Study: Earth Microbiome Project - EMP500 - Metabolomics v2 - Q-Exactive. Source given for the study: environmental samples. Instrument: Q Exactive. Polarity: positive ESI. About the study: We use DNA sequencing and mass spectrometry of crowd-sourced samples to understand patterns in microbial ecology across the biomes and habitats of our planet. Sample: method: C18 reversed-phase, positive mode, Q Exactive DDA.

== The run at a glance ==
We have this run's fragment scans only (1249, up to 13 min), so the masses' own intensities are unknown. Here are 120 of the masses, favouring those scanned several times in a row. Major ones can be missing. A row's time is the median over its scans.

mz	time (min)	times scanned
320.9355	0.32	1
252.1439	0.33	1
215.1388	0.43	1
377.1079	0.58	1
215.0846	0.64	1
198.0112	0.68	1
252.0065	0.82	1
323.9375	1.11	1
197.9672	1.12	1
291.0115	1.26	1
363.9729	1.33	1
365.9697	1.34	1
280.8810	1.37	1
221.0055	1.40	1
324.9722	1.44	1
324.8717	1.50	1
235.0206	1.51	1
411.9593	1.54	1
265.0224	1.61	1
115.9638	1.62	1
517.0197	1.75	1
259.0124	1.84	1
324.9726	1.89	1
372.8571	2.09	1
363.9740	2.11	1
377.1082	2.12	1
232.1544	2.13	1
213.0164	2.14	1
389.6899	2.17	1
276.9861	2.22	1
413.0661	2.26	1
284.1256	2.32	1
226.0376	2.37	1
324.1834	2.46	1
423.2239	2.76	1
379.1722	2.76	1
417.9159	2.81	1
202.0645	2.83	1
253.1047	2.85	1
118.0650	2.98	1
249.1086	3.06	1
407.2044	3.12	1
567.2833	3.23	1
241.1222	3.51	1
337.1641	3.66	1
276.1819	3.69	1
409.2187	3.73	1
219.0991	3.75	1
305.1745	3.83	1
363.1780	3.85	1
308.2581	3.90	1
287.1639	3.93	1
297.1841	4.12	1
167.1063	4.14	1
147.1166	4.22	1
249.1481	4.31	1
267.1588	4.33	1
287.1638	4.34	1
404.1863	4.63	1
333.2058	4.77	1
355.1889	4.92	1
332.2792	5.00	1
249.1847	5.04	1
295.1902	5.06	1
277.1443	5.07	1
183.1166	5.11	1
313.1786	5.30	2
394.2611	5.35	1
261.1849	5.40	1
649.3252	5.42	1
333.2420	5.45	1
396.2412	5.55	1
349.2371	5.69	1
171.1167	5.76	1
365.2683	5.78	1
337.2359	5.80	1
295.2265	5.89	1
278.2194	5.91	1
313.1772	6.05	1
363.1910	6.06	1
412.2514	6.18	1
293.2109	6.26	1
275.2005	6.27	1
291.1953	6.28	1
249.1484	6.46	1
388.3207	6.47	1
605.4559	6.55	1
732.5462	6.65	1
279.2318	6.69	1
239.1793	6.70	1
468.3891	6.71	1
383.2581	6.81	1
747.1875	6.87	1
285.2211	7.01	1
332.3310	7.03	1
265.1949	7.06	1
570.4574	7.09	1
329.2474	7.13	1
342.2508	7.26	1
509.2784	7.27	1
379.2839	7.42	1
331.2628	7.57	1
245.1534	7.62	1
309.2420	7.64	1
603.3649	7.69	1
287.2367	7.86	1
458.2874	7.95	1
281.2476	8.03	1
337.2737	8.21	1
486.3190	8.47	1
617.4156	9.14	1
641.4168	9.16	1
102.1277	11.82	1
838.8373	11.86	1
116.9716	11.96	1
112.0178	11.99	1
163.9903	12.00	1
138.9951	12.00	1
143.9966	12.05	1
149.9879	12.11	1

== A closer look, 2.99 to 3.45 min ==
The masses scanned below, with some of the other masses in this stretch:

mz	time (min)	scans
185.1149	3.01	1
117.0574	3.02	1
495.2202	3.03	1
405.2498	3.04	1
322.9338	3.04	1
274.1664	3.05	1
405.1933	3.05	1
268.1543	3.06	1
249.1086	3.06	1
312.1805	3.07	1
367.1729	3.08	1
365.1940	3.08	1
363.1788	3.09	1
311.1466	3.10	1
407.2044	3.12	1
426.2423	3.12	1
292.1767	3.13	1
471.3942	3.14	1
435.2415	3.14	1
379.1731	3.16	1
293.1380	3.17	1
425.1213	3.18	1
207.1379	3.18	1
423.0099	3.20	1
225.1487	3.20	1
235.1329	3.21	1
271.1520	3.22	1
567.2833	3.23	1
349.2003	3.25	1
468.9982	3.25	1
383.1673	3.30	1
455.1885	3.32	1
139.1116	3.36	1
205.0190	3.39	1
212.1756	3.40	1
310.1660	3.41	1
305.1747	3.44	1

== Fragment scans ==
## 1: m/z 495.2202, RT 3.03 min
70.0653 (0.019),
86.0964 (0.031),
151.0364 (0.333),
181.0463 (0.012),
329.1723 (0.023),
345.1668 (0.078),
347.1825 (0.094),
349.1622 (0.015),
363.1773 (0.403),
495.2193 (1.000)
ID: C23H36NaO10+; most likely C23H36O10 as [M+Na]+. No structure assigned. Estimated probability 0.99.
Peaks: m/z 495.2193 precursor; m/z 363.1773 C18H28NaO6+; m/z 347.1825 C18H28NaO5+; m/z 345.1668 C18H26NaO5+; m/z 329.1723 C18H26NaO4+; m/z 151.0364 C6H8NaO3+

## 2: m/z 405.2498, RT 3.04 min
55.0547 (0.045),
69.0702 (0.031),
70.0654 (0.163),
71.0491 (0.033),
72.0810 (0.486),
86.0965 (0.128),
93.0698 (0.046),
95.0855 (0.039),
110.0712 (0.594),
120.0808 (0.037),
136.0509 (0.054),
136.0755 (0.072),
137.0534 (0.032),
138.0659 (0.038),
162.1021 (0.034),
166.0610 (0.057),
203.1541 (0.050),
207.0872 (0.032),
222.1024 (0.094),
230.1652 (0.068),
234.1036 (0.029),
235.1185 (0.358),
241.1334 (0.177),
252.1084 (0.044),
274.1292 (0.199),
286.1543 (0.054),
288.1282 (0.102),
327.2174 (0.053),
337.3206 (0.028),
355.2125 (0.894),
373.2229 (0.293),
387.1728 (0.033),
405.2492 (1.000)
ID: Precursor loses CH4O to 373.2229. Low-mass fragments fit 136.0755 C8H10NO+, 110.0712 C5H8N3+, 93.0698 C7H9+, 86.0965 C5H12N+, 72.0810 C4H10N+, 70.0654 C4H8N+. Possible markers: 110.0712 (histidine immonium), 70.0654 (proline immonium). Candidate ion formulas, none certain: C21H33N4O4+ 0.46.

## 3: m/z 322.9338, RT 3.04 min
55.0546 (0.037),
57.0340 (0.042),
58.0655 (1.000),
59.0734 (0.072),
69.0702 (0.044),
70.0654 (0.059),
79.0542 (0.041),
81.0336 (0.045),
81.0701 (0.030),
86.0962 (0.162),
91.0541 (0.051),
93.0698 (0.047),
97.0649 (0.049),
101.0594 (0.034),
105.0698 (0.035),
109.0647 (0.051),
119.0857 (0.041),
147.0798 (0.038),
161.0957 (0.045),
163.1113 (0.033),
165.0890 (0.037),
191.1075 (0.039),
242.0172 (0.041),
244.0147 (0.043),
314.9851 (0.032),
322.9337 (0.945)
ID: Low-mass fragments fit 109.0647 C7H9O+, 91.0541 C7H7+, 86.0962 C5H12N+, 70.0654 C4H8N+, 58.0655 C3H8N+. Possible markers: 86.0962 (leucine or isoleucine immonium). Candidate ion formulas, none certain: C10H10BrCl2N2O+ 0.08.

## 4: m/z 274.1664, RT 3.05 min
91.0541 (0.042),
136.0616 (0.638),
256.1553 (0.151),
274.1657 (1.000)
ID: Best ion formula, uncertain: C14H20N5O+. Estimated probability 0.60.
Peaks: m/z 274.1657 precursor; m/z 256.1553 C14H18N5+ loss of H2O; m/z 136.0616 C5H6N5+; m/z 91.0541 C7H7+

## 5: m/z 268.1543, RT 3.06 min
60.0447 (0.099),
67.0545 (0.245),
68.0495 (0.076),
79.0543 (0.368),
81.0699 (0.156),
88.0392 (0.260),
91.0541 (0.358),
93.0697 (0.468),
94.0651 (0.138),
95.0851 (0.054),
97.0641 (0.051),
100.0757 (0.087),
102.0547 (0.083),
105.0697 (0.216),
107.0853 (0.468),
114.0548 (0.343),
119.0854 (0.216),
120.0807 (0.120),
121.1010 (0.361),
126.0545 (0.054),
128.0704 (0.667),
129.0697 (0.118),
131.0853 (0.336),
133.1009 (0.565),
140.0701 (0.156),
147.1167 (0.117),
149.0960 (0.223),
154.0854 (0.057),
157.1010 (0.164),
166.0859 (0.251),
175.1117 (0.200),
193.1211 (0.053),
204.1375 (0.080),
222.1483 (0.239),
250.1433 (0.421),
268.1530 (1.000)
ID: The ion is C14H22NO4+. Estimated probability 1.00. Likely class: Carboxylic acids and derivatives.
Peaks: m/z 268.1530 precursor; m/z 250.1433 C14H20NO3+ loss of H2O; m/z 222.1483 C13H20NO2+ loss of CH2O2; m/z 204.1375 C13H18NO+ loss of CH2O2 + H2O; m/z 175.1117 C12H15O+ loss of C2H7NO3; m/z 166.0859 C9H12NO2+; m/z 157.1010 C12H13+; m/z 154.0854 C8H12NO2+; m/z 149.0960 C10H13O+; m/z 147.1167 C11H15+; m/z 140.0701 C7H10NO2+; m/z 133.1009 C10H13+; m/z 131.0853 C10H11+; m/z 129.0697 C10H9+; m/z 128.0704 C6H10NO2+; m/z 126.0545 C6H8NO2+; m/z 121.1010 C9H13+; m/z 120.0807 C8H10N+; m/z 119.0854 C9H11+; m/z 114.0548 C5H8NO2+; m/z 107.0853 C8H11+; m/z 105.0697 C8H9+; m/z 102.0547 C4H8NO2+; m/z 100.0757 C5H10NO+; m/z 97.0641 C6H9O+; m/z 95.0851 C7H11+; m/z 94.0651 C6H8N+; m/z 93.0697 C7H9+; m/z 91.0541 C7H7+; m/z 88.0392 C3H6NO2+; m/z 81.0699 C6H9+; m/z 79.0543 C6H7+; m/z 68.0495 C4H6N+; m/z 67.0545 C5H7+; m/z 60.0447 C2H6NO+

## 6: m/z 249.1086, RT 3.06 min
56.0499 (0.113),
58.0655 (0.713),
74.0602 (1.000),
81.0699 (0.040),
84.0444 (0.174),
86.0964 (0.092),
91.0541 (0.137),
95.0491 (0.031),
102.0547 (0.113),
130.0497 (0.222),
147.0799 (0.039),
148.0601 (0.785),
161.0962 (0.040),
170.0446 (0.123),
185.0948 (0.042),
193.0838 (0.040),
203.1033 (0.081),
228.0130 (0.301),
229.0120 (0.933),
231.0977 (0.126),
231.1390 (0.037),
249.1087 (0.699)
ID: C9H17N2O6+; most likely C9H16N2O6 as [M+H]+. No structure assigned. Estimated probability 0.94. Likely class: Carboxylic acids and derivatives.
Chance of each structure for C9H16N2O6 [M+H]+: Thr-Glu, CC(O)C(N)C(=O)NC(CCC(=O)O)C(=O)O 53%; other 47%
Peaks: m/z 249.1087 precursor; m/z 231.0977 C9H15N2O5+ loss of H2O; m/z 203.1033 C8H15N2O4+ loss of CH2O2; m/z 170.0446 C7H8NO4+; m/z 148.0601 C5H10NO4+; m/z 130.0497 C5H8NO3+; m/z 102.0547 C4H8NO2+; m/z 91.0541 C7H7+; m/z 86.0964 C5H12N+; m/z 84.0444 C4H6NO+; m/z 74.0602 C3H8NO+; m/z 58.0655 C3H8N+; m/z 56.0499 C3H6N+

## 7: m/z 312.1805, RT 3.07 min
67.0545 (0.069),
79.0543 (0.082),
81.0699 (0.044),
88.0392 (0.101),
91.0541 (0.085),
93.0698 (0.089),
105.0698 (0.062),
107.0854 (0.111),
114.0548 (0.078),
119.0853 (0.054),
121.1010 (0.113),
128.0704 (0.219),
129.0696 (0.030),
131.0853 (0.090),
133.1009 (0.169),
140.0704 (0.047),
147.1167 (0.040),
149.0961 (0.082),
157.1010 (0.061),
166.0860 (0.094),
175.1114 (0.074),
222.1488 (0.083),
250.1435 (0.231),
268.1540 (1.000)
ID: Best ion formula, uncertain: C16H26NO5+. Estimated probability 0.70.
Peaks: m/z 268.1540 C14H22NO4+ loss of C2H4O; m/z 250.1435 C14H20NO3+ loss of C2H6O2; m/z 222.1488 C13H20NO2+ loss of C3H6O3; m/z 175.1114 C12H15O+; m/z 166.0860 C9H12NO2+; m/z 157.1010 C12H13+; m/z 149.0961 C10H13O+; m/z 147.1167 C11H15+; m/z 140.0704 C7H10NO2+; m/z 133.1009 C10H13+; m/z 131.0853 C10H11+; m/z 128.0704 C6H10NO2+; m/z 121.1010 C9H13+; m/z 119.0853 C9H11+; m/z 114.0548 C5H8NO2+; m/z 107.0854 C8H11+; m/z 105.0698 C8H9+; m/z 93.0698 C7H9+; m/z 91.0541 C7H7+; m/z 88.0392 C3H6NO2+; m/z 81.0699 C6H9+; m/z 79.0543 C6H7+; m/z 67.0545 C5H7+

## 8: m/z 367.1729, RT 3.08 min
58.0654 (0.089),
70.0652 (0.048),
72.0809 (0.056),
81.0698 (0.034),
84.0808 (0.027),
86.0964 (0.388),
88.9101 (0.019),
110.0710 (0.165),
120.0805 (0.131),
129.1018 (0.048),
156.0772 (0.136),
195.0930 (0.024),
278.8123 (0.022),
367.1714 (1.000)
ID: Low-mass fragments fit 129.1018 C6H13N2O+, 120.0805 C8H10N+, 110.0710 C5H8N3+, 86.0964 C5H12N+, 84.0808 C5H10N+, 81.0698 C6H9+, 72.0809 C4H10N+, 70.0652 C4H8N+, 58.0654 C3H8N+. Possible markers: 120.0805 (phenylalanine immonium), 110.0710 (histidine immonium), 86.0964 (leucine or isoleucine immonium).

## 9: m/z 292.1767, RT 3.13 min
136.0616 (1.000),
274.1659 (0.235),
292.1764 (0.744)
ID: C14H22N5O2+; most likely C14H21N5O2 as [M+H]+. No structure assigned. Estimated probability 0.91.
Peaks: m/z 292.1764 precursor; m/z 274.1659 C14H20N5O+ loss of H2O; m/z 136.0616 C5H6N5+

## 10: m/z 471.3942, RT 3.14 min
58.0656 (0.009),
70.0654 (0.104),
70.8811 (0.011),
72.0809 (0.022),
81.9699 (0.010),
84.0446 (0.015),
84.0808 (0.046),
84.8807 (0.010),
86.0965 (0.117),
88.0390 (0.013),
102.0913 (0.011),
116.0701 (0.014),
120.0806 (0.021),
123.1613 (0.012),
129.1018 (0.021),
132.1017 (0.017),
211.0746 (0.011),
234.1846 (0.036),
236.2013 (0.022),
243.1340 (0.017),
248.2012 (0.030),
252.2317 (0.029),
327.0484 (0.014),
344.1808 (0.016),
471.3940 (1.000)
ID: Best ion formula, uncertain: C30H51N2O2+. Estimated probability 0.50.
Chance of each structure for C30H50N2O2 [M+H]+: Petrosin, CC1CN2CCCC3CCCCCC4C(=O)C(C)CN5CCCC(CCCCCC(C1=O)C32)C45 23%; other 77%
Peaks: m/z 471.3940 precursor; m/z 252.2317 C16H30NO+; m/z 248.2012 C16H26NO+; m/z 236.2013 C15H26NO+; m/z 234.1846 C15H24NO+; m/z 211.0746 C14H11O2+; m/z 132.1017 C6H14NO2+; m/z 129.1018 C6H13N2O+; m/z 120.0806 C8H10N+; m/z 116.0701 C5H10NO2+; m/z 102.0913 C5H12NO+; m/z 88.0390 C3H6NO2+; m/z 86.0965 C5H12N+; m/z 84.0808 C5H10N+; m/z 84.0446 C4H6NO+; m/z 72.0809 C4H10N+; m/z 70.0654 C4H8N+; m/z 58.0656 C3H8N+

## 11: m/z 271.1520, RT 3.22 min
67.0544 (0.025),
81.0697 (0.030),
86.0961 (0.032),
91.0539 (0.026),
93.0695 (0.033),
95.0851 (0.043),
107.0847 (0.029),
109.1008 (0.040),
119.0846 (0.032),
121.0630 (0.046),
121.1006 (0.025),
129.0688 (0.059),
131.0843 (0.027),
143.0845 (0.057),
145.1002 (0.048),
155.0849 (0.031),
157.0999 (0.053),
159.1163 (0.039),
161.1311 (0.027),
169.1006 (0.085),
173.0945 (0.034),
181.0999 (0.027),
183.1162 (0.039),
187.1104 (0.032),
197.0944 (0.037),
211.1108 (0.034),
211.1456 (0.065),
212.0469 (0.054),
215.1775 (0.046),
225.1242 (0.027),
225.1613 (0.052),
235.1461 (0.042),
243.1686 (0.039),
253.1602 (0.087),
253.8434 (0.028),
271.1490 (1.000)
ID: Low-mass fragments fit 169.1006 C13H13+, 159.1163 C12H15+, 109.1008 C8H13+, 95.0851 C7H11+, 93.0695 C7H9+, 91.0539 C7H7+, 86.0961 C5H12N+, 81.0697 C6H9+, 67.0544 C5H7+. Possible markers: 91.0539 (benzyl or tropylium), 86.0961 (leucine or isoleucine immonium).

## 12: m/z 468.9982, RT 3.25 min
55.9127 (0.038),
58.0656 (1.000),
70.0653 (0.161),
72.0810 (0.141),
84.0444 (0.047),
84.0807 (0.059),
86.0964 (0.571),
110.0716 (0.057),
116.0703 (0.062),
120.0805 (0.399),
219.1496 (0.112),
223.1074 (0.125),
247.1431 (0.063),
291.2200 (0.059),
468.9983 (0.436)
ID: Low-mass fragments fit 120.0805 C8H10N+, 116.0703 C5H10NO2+, 110.0716 C5H8N3+, 86.0964 C5H12N+, 84.0807 C5H10N+, 72.0810 C4H10N+, 70.0653 C4H8N+, 58.0656 C3H8N+. Possible markers: 120.0805 (phenylalanine immonium), 86.0964 (leucine or isoleucine immonium), 70.0653 (proline immonium).

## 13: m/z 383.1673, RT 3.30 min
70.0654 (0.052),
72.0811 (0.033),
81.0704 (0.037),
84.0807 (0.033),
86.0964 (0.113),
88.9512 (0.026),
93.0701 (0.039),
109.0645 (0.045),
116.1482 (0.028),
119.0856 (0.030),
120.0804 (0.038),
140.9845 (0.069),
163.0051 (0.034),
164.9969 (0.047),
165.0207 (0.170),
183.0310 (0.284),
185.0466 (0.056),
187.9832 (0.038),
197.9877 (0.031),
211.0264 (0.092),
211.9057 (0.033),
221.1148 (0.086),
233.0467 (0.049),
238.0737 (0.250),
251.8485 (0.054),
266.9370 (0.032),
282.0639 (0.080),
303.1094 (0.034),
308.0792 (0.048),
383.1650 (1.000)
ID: Precursor loses C6H10O5 to 221.1148. Low-mass fragments fit 120.0804 C8H10N+, 119.0856 C9H11+, 109.0645 C7H9O+, 93.0701 C7H9+, 86.0964 C5H12N+, 84.0807 C5H10N+, 72.0811 C4H10N+, 70.0654 C4H8N+. Possible markers: 86.0964 (leucine or isoleucine immonium), 70.0654 (proline immonium).

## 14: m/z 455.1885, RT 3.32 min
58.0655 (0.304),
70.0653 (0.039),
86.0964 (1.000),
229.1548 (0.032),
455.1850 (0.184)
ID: Low-mass fragments fit 86.0964 C5H12N+, 58.0655 C3H8N+. Possible markers: 86.0964 (leucine or isoleucine immonium).

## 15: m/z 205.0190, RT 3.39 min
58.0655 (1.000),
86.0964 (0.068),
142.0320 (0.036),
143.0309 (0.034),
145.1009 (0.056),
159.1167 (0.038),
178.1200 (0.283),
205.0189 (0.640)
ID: No confident match or formula.

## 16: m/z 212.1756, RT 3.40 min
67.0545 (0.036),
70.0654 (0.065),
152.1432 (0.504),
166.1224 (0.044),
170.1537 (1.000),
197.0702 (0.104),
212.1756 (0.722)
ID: C11H22N3O+; most likely C11H21N3O as [M+H]+. No structure assigned. Estimated probability 0.80.
Peaks: m/z 212.1756 precursor; m/z 170.1537 C10H20NO+ loss of CH2N2; m/z 166.1224 C10H16NO+ loss of CH6N2; m/z 152.1432 C10H18N+ loss of CH4N2O; m/z 70.0654 C4H8N+

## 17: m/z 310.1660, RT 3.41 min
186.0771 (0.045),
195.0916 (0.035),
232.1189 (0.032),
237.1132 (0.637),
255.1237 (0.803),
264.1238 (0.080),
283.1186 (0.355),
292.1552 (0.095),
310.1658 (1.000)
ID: C17H20N5O+; most likely C17H19N5O as [M+H]+. No structure assigned. Estimated probability 0.72.
Peaks: m/z 310.1658 precursor; m/z 292.1552 C17H18N5+ loss of H2O; m/z 264.1238 C15H14N5+ loss of C2H6O; m/z 255.1237 C14H15N4O+ loss of C3H5N; m/z 237.1132 C14H13N4+ loss of C3H7NO; m/z 232.1189 C11H14N5O+ loss of C6H6; m/z 195.0916 C13H11N2+; m/z 186.0771 C9H8N5+

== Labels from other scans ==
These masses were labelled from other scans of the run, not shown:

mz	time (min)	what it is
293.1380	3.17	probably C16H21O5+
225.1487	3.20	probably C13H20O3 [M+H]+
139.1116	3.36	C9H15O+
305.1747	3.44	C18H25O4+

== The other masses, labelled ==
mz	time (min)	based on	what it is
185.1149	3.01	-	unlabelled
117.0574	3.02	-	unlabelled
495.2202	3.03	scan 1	probably C23H36O10 [M+Na]+
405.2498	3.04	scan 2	unlabelled
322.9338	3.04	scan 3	unlabelled
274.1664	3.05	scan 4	tentatively C14H20N5O+
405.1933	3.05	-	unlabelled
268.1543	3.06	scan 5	C14H22NO4+
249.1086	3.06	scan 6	probably C9H16N2O6 [M+H]+
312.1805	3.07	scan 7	tentatively C16H26NO5+
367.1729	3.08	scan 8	unlabelled
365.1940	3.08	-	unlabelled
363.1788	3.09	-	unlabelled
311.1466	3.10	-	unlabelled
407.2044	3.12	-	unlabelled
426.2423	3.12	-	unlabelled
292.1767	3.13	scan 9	probably C14H21N5O2 [M+H]+
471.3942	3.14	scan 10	tentatively C30H51N2O2+
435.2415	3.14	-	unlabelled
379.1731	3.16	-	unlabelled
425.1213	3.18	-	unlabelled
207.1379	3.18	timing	probably [M+H-H2O]+ of the molecule that gives 225.1487 (C13H20O3)
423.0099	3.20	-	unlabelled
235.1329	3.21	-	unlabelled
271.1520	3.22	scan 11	unlabelled
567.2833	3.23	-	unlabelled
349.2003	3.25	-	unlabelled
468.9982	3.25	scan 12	unlabelled
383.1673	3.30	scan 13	unlabelled
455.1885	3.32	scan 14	unlabelled
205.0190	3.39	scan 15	unlabelled
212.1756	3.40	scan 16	probably C11H21N3O [M+H]+
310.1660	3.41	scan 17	probably C17H19N5O [M+H]+

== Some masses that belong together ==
- At 3.20 min, 2 masses probably come from one molecule, C13H20O3: 225.1487 [M+H]+ and 207.1379 [M+H-H2O]+.